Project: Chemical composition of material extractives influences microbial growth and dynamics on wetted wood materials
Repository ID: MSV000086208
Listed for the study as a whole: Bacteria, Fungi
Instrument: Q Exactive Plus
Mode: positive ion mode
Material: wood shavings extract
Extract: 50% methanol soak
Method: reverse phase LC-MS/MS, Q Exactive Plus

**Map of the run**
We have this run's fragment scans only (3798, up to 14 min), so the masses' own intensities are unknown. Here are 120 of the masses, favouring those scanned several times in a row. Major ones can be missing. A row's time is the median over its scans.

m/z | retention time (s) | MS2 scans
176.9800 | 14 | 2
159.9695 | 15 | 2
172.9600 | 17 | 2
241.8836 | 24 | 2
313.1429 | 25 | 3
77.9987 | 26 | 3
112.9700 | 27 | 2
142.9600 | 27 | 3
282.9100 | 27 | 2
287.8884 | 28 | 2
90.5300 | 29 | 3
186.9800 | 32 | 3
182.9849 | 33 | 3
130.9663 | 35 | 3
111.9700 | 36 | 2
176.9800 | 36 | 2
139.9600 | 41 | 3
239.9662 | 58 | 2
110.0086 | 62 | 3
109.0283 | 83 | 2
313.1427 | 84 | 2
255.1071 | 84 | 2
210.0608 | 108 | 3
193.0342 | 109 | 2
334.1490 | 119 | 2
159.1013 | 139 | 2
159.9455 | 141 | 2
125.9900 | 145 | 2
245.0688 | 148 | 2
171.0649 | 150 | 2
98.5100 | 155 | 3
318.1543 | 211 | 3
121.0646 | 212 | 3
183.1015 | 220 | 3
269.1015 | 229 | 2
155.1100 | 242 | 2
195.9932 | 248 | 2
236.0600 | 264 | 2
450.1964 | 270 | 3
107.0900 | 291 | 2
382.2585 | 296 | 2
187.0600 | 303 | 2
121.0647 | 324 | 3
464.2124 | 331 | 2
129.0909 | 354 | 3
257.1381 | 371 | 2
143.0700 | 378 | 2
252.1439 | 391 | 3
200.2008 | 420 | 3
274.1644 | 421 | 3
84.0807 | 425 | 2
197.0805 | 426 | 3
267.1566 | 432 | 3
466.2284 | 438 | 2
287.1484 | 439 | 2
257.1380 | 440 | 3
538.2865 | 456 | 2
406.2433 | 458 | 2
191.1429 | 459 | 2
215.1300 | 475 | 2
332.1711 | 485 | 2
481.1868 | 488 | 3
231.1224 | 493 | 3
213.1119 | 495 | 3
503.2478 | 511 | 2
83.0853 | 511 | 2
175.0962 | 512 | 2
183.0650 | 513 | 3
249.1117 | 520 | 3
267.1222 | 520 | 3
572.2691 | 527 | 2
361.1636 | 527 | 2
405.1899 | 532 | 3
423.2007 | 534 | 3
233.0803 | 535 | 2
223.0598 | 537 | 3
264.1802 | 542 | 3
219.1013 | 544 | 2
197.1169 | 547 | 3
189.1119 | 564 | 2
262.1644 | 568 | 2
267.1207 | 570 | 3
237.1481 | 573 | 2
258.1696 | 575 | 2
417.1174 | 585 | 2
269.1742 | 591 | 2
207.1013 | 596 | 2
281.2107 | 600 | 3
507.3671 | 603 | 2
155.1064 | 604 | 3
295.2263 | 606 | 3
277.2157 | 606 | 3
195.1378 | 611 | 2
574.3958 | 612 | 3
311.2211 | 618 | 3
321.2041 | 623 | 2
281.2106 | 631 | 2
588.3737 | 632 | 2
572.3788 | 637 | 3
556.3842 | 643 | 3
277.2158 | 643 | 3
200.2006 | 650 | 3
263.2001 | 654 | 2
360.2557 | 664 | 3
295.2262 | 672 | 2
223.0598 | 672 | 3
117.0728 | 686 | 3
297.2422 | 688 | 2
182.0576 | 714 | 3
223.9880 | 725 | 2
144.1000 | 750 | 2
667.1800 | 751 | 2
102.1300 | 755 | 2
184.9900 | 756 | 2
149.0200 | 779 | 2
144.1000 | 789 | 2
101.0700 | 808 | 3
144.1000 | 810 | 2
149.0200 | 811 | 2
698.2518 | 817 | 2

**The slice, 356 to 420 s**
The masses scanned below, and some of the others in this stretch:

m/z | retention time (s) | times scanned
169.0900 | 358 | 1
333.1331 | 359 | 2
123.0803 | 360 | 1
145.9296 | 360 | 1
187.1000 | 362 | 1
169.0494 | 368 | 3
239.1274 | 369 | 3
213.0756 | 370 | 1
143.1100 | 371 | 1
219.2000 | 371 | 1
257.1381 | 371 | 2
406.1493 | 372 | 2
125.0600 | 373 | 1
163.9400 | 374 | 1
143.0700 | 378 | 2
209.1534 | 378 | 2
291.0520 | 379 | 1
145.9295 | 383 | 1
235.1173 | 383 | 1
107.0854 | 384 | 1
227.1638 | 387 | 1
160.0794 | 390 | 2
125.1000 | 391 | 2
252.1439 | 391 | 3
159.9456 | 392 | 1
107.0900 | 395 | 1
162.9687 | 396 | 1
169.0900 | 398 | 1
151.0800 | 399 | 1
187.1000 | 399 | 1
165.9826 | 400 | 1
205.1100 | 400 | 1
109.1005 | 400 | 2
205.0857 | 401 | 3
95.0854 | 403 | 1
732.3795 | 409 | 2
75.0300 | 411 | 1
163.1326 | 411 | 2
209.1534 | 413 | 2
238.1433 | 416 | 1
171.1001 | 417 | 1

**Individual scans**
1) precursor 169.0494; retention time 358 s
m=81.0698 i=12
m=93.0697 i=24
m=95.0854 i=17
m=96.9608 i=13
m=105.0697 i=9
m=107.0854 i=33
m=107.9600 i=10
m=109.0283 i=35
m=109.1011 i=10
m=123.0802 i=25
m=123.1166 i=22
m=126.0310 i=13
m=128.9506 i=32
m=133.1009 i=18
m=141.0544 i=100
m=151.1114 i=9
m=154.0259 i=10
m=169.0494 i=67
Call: C8H9O4+; most likely C8H8O4 as [M+H]+. No structure assigned. Estimated probability 0.99.
Fragment ions:
- 81.0698 = C6H9+ loss of C2O4
- 109.0283 = C6H5O2+ loss of C2H4O2
- 126.0310 = C6H6O3+•
- 141.0544 = C7H9O3+ loss of CO
- 154.0259 = C7H6O4+•
- 169.0494 = C8H9O4+ precursor
Ranked candidates for C8H8O4 [M+H]+:
- 2,6-Dimethoxyquinone, COC1=CC(=O)C=C(OC)C1=O, p=0.16
- 2,5-Dimethoxy-1,4-benzoquinone, COC1=CC(=O)C(OC)=CC1=O, p=0.10
- 4,5-dimethoxycyclohexa-3,5-diene-1,2-dione, COC1=CC(=O)C(=O)C=C1OC, p=0.04
- 3,5-dimethoxycyclohexa-3,5-diene-1,2-dione, COC1=CC(=O)C(=O)C(OC)=C1, p=0.04
- not listed, p=0.66

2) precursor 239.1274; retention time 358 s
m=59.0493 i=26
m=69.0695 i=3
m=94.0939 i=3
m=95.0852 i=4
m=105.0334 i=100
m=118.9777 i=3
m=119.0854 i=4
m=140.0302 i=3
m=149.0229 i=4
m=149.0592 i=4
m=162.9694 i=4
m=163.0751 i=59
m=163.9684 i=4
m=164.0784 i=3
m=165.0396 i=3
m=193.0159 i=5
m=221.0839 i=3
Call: C13H19O4+; most likely C13H18O4 as [M+H]+. No structure assigned. Estimated probability 0.97.
Fragment ions:
- 59.0493 = C3H7O+
- 95.0852 = C7H11+
- 105.0334 = C7H5O+
- 163.0751 = C10H11O2+ loss of C3H8O2
Ranked candidates for C13H18O4 [M+H]+:
- 2-[2-(2-methoxyethoxy)ethoxy]-1-phenylethanone, COCCOCCOCC(=O)c1ccccc1, p=0.14
- 1-(2-hydroxypropoxy)propan-2-yl benzoate, CC(O)COCC(C)OC(=O)c1ccccc1, p=0.09
- not listed, p=0.77

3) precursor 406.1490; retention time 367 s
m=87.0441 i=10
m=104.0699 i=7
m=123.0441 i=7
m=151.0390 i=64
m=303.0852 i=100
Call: Tentative composition C20H24NO8+. Estimated probability 0.51.
Fragment ions:
- 87.0441 = C4H7O2+
- 104.0699 = C4H10NO2+
- 123.0441 = C7H7O2+
- 151.0390 = C8H7O3+
- 303.0852 = C16H15O6+

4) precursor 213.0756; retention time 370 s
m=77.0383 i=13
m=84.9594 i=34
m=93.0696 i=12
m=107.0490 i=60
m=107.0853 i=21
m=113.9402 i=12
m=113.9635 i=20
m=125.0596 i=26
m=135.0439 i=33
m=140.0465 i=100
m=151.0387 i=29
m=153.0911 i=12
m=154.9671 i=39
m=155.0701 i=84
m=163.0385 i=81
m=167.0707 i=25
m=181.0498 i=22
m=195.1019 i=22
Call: C10H13O5+; most likely C10H12O5 as [M+H]+. No structure assigned. Estimated probability 0.96.
Fragment ions:
- 77.0383 = C6H5+
- 93.0696 = C7H9+
- 107.0490 = C7H7O+
- 107.0853 = C8H11+
- 125.0596 = C7H9O2+ loss of C3H4O3
- 135.0439 = C8H7O2+ loss of C2H6O3
- 140.0465 = C7H8O3+•
- 151.0387 = C8H7O3+ loss of C2H6O2
- 155.0701 = C8H11O3+ loss of C2H2O2
- 163.0385 = C9H7O3+
- 167.0707 = C9H11O3+ loss of CH2O2
- 181.0498 = C9H9O4+ loss of CH4O
Ranked candidates for C10H12O5 [M+H]+:
- Danielone, COc1cc(C(=O)CO)cc(OC)c1O, p=0.34
- not listed, p=0.66

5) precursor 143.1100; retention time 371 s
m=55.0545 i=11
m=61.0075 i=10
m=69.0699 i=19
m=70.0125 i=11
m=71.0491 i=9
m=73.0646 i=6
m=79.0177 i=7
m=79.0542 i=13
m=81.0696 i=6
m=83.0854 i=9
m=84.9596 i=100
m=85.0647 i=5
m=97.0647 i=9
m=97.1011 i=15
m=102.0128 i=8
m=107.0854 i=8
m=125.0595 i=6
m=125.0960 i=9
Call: Unassigned.

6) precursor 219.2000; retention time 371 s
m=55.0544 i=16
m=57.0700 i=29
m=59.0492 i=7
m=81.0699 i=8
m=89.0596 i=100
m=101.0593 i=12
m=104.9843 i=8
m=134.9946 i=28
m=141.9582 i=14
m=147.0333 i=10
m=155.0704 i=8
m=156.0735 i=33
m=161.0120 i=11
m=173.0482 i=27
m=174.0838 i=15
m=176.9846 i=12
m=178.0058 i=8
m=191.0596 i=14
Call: No annotation.

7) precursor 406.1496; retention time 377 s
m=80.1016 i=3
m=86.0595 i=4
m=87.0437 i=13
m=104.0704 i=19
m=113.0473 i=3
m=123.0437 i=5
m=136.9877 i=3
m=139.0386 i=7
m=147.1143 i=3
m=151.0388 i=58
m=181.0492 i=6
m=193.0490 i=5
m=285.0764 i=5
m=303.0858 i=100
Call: The ion is C20H24NO8+. Estimated probability 0.99.
Fragment ions:
- 87.0437 = C4H7O2+
- 104.0704 = C4H10NO2+
- 123.0437 = C7H7O2+
- 139.0386 = C7H7O3+
- 151.0388 = C8H7O3+
- 181.0492 = C9H9O4+
- 193.0490 = C10H9O4+
- 285.0764 = C16H13O5+
- 303.0858 = C16H15O6+

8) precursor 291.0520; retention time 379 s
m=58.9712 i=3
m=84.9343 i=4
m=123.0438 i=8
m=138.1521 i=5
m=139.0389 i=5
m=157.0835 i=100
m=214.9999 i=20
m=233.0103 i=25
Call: Low-mass fragments fit 139.0389 C7H7O3+, 123.0438 C7H7O2+.

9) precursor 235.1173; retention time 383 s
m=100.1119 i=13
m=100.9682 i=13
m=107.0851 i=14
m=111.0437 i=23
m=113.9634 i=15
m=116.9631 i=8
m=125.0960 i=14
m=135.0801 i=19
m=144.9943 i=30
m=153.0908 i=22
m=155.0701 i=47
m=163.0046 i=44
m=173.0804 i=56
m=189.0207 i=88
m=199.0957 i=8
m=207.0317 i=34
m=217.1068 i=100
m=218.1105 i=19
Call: Tentative composition C10H19O6+. Estimated probability 0.84.
Fragment ions:
- 107.0851 = C8H11+
- 111.0437 = C6H7O2+
- 125.0960 = C8H13O+
- 135.0801 = C9H11O+
- 153.0908 = C9H13O2+
- 155.0701 = C8H11O3+
- 173.0804 = C8H13O4+ loss of C2H6O2
- 199.0957 = C10H15O4+ loss of 2 H2O
- 217.1068 = C10H17O5+ loss of H2O
Ranked candidates for C10H18O6 [M+H]+:
- bis(2-hydroxyethyl) hexanedioate, O=C(CCCCC(=O)OCCO)OCCO, p=0.20
- 6-[2-(2-hydroxyethoxy)ethoxy]-6-oxohexanoic acid, O=C(O)CCCCC(=O)OCCOCCO, p=0.04
- not listed, p=0.76

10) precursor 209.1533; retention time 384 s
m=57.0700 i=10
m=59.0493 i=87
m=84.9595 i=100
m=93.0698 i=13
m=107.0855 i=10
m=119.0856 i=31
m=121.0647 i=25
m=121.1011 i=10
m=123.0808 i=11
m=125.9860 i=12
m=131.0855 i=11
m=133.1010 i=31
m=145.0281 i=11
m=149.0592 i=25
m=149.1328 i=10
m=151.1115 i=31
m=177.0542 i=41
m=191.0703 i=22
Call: The ion is C13H21O2+. Estimated probability 0.96.
Fragment ions:
- 57.0700 = C4H9+
- 59.0493 = C3H7O+
- 93.0698 = C7H9+
- 107.0855 = C8H11+
- 119.0856 = C9H11+ loss of C4H10O2
- 121.0647 = C8H9O+ loss of C5H12O
- 121.1011 = C9H13+ loss of C4H8O2
- 123.0808 = C8H11O+ loss of C5H10O
- 131.0855 = C10H11+
- 133.1010 = C10H13+ loss of C3H8O2
- 149.1328 = C11H17+ loss of C2H4O2
- 151.1115 = C10H15O+ loss of C3H6O
Ranked candidates for C13H20O2 [M+H]+:
- CC(=O)C=CC12OC1(C)CCCC2(C)C, p=0.22
- hydroxy-beta-ionone, CC(=O)C=CC1=C(C)CC(O)CC1(C)C, p=0.08
- not listed, p=0.70

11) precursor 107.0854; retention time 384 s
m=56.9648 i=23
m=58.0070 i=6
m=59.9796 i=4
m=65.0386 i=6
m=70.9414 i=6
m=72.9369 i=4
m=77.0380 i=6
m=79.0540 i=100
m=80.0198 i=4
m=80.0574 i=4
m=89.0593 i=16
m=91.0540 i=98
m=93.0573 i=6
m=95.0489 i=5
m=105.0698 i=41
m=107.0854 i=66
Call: The ion is C8H11+. Estimated probability 1.00.
Fragment ions:
- 65.0386 = C5H5+ loss of C3H6
- 77.0380 = C6H5+ loss of C2H6
- 79.0540 = C6H7+ loss of C2H4
- 91.0540 = C7H7+ loss of CH4
- 107.0854 = C8H11+ precursor
Ranked candidates for C8H12O [M+H-H2O]+:
- 2,5-dimethylcyclohexa-2,4-dien-1-ol, CC1=CC=C(C)C(O)C1, p=0.07
- 1,5-dimethylcyclohexa-2,4-dien-1-ol, CC1=CC=CC(C)(O)C1, p=0.06
- 1,4-dimethylcyclohexa-2,4-dien-1-ol, CC1=CCC(C)(O)C=C1, p=0.05
- not listed, p=0.82

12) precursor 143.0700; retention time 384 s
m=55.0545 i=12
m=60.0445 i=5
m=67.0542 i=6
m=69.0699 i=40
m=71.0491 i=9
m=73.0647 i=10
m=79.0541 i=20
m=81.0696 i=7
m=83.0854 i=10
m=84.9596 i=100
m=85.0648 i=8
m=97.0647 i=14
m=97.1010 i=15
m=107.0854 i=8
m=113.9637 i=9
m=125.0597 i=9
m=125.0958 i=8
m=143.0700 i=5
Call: C7H11O3+; most likely C7H10O3 as [M+H]+. No structure assigned. Much of the strong signal is not assigned to this ion.

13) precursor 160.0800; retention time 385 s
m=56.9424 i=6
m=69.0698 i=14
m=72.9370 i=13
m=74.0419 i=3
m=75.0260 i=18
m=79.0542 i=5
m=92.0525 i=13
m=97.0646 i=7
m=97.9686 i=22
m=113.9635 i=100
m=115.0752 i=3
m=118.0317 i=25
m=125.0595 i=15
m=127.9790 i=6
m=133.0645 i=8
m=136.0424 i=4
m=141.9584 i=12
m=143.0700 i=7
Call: Low-mass fragments fit 97.0646 C6H9O+, 69.0698 C5H9+.

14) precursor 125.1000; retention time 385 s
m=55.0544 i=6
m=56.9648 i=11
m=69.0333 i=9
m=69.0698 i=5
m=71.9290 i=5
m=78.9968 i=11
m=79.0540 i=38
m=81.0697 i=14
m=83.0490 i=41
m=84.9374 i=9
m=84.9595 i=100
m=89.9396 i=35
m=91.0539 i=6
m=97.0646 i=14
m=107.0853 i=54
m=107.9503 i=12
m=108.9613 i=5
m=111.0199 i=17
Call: Unknown.

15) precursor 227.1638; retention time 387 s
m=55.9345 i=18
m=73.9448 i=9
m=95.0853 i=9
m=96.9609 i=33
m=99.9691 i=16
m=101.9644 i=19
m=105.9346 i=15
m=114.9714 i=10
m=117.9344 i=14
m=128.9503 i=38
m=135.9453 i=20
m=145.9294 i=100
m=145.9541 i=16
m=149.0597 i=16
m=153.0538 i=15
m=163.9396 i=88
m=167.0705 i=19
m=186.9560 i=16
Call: Reads as inorganic or metal-containing ion. Estimated probability 0.80.

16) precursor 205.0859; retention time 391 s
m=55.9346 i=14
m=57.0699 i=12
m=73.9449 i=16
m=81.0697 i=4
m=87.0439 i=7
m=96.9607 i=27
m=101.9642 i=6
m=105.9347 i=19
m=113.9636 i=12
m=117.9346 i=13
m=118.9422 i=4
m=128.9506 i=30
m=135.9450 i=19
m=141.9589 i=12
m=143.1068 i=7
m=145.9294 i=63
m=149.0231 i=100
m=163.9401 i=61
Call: Tentatively Monobutyl phthalate, CCCCOC(=O)c1ccccc1C(=O)O or a related isomer (C12H14O4, [M+H-H2O]+). Much of the strong signal is not assigned to this ion.

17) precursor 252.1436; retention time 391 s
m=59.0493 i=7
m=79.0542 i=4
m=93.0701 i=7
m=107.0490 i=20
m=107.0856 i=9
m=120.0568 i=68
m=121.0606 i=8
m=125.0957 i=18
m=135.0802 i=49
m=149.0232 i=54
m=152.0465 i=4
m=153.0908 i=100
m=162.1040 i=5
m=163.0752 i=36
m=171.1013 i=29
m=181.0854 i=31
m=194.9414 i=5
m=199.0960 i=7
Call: Tentative composition C10H22NO6+. Estimated probability 0.52.
Fragment ions:
- 59.0493 = C3H7O+
- 79.0542 = C6H7+
- 93.0701 = C7H9+
- 107.0490 = C7H7O+
- 107.0856 = C8H11+
- 120.0568 = C8H8O+•
- 125.0957 = C8H13O+
- 135.0802 = C9H11O+
- 153.0908 = C9H13O2+
- 163.0752 = C10H11O2+
- 171.1013 = C9H15O3+
- 181.0854 = C10H13O3+
- 199.0960 = C10H15O4+ loss of 2 H2O + NH3

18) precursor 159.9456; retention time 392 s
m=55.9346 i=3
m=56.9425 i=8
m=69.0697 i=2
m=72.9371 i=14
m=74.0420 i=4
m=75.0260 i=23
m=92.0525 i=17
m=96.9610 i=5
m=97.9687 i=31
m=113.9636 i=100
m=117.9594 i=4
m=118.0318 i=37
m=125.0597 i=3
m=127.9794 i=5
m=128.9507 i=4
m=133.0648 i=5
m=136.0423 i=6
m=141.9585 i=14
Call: Reads as inorganic or metal-containing ion. Estimated probability 0.80.

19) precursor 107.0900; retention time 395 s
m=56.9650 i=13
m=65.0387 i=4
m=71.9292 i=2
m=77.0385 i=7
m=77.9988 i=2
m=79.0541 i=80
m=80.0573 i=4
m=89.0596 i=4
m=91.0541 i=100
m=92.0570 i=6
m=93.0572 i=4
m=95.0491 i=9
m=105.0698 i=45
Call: Unassigned.

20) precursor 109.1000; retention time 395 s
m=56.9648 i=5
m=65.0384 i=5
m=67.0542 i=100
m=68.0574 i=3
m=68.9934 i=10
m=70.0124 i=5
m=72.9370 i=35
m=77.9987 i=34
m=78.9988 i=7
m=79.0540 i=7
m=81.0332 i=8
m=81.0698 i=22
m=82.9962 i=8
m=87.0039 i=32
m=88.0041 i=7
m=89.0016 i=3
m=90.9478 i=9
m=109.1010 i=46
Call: Losses from the precursor: C2H4 to 81.0698, C3H6 to 67.0542. Low-mass fragments fit 81.0698 C6H9+, 79.0540 C6H7+, 67.0542 C5H7+, 65.0384 C5H5+.

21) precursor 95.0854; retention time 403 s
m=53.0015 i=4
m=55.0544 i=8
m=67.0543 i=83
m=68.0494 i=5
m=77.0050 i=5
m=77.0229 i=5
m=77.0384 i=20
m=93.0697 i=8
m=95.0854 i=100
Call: The ion is C7H11+. May be an in-source fragment. Estimated probability 1.00.
Fragment ions:
- 55.0544 = C4H7+ loss of C3H4
- 67.0543 = C5H7+ loss of C2H4
- 95.0854 = C7H11+ precursor

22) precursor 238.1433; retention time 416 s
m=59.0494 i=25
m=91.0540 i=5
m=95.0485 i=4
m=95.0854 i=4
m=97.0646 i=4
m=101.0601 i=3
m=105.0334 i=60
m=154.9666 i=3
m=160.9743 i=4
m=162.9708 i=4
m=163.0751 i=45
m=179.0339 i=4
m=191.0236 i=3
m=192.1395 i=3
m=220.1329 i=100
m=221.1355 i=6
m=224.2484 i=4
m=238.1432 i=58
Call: The ion is C13H20NO3+. Estimated probability 0.92.
Fragment ions:
- 59.0494 = C3H7O+
- 91.0540 = C7H7+
- 95.0485 = C6H7O+
- 105.0334 = C7H5O+
- 163.0751 = C10H11O2+ loss of C3H9NO
- 220.1329 = C13H18NO2+ loss of H2O
- 238.1432 = C13H20NO3+ precursor

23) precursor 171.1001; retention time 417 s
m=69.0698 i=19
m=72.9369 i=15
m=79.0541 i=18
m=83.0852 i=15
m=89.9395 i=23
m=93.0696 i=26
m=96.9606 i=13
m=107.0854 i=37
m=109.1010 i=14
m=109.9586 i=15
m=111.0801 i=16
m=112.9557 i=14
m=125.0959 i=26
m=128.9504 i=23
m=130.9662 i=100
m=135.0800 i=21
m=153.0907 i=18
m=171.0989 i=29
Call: C9H15O3+; most likely C9H14O3 as [M+H]+. No structure assigned.

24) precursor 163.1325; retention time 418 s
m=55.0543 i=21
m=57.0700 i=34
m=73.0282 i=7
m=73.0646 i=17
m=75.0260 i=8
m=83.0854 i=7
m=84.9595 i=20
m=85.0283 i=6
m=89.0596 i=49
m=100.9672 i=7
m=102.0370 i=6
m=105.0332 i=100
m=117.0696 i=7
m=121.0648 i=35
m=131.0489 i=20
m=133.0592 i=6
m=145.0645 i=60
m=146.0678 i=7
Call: C8H19O3+; most likely C8H18O3 as [M+H]+. No structure assigned.

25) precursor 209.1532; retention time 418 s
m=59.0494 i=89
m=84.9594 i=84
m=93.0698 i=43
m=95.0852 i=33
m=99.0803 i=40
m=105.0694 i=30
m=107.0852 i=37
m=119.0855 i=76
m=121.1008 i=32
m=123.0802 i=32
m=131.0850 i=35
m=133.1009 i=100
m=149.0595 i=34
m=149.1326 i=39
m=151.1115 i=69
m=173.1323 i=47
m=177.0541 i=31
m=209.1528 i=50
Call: C13H21O2+; most likely C13H20O2 as [M+H]+. No structure assigned. Estimated probability 0.85.
Fragment ions:
- 59.0494 = C3H7O+
- 93.0698 = C7H9+
- 95.0852 = C7H11+
- 99.0803 = C6H11O+
- 105.0694 = C8H9+
- 107.0852 = C8H11+
- 119.0855 = C9H11+ loss of C4H10O2
- 121.1008 = C9H13+ loss of C4H8O2
- 123.0802 = C8H11O+ loss of C5H10O
- 131.0850 = C10H11+
- 133.1009 = C10H13+ loss of C3H8O2
- 149.1326 = C11H17+ loss of C2H4O2
- 151.1115 = C10H15O+ loss of C3H6O
- 173.1323 = C13H17+ loss of 2 H2O
- 209.1528 = C13H21O2+ precursor
Ranked candidates for C13H20O2 [M+H]+:
- CC(=O)C=CC12OC1(C)CCCC2(C)C, p=0.16
- hydroxy-beta-ionone, CC(=O)C=CC1=C(C)CC(O)CC1(C)C, p=0.06
- CC12CCC3(O1)C(C)(C)CC=CC3(C)O2, p=0.03
- not listed, p=0.75

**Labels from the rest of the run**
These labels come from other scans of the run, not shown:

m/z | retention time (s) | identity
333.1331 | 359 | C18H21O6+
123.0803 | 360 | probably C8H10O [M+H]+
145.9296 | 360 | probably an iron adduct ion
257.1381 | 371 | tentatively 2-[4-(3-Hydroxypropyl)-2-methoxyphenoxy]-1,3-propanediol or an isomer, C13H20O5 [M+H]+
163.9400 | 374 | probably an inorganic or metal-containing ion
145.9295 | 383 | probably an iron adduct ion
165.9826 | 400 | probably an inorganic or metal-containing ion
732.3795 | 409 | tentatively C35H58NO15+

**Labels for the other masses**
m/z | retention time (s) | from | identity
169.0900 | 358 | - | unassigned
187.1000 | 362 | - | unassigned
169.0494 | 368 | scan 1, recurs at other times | probably C8H8O4 [M+H]+ (perhaps background, or a peak's tail)
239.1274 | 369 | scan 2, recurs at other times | probably C13H18O4 [M+H]+ (perhaps background, or a peak's tail)
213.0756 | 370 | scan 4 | probably C10H12O5 [M+H]+
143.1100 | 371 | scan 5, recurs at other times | unassigned (perhaps background, or a peak's tail)
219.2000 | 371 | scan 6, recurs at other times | unassigned (perhaps background, or a peak's tail)
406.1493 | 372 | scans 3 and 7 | tentatively C20H24NO8+
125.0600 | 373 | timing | probably [M+H-H2O]+ of the molecule that gives 143.0700 (C7H10O3)
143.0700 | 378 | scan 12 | probably C7H10O3 [M+H]+ (the spectrum may be mixed)
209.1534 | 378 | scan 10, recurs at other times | C13H21O2+ (perhaps background, or a peak's tail)
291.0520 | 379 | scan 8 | unassigned
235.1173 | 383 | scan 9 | tentatively C10H19O6+
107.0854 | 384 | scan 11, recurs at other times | C8H11+ (perhaps background, or a peak's tail)
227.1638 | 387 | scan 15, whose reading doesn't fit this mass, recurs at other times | unassigned (perhaps background, or a peak's tail)
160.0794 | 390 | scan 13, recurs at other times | unassigned (perhaps background, or a peak's tail)
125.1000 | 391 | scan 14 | unassigned
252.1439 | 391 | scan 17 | tentatively C10H22NO6+
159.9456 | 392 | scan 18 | probably an inorganic or metal-containing ion
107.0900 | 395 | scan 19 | unassigned
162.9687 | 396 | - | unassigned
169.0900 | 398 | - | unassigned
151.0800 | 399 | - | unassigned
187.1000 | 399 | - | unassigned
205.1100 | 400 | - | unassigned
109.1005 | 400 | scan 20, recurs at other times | unassigned (perhaps background, or a peak's tail)
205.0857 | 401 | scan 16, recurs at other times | tentatively Monobutyl phthalate or an isomer, C12H14O4 [M+H-H2O]+ (the spectrum may be mixed), usually a lab contaminant (perhaps background, or a peak's tail)
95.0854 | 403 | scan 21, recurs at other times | C7H11+ (perhaps background, or a peak's tail)
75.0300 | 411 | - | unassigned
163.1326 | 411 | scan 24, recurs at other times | probably C8H18O3 [M+H]+ (perhaps background, or a peak's tail)
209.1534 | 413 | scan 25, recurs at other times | probably C13H20O2 [M+H]+ (perhaps background, or a peak's tail)
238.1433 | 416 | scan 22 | C13H20NO3+
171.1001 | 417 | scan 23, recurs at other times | probably C9H14O3 [M+H]+ (perhaps background, or a peak's tail)

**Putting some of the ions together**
- At 378 s, 2 masses probably come from one molecule, C7H10O3: 143.0700 [M+H]+ and 125.0600 [M+H-H2O]+.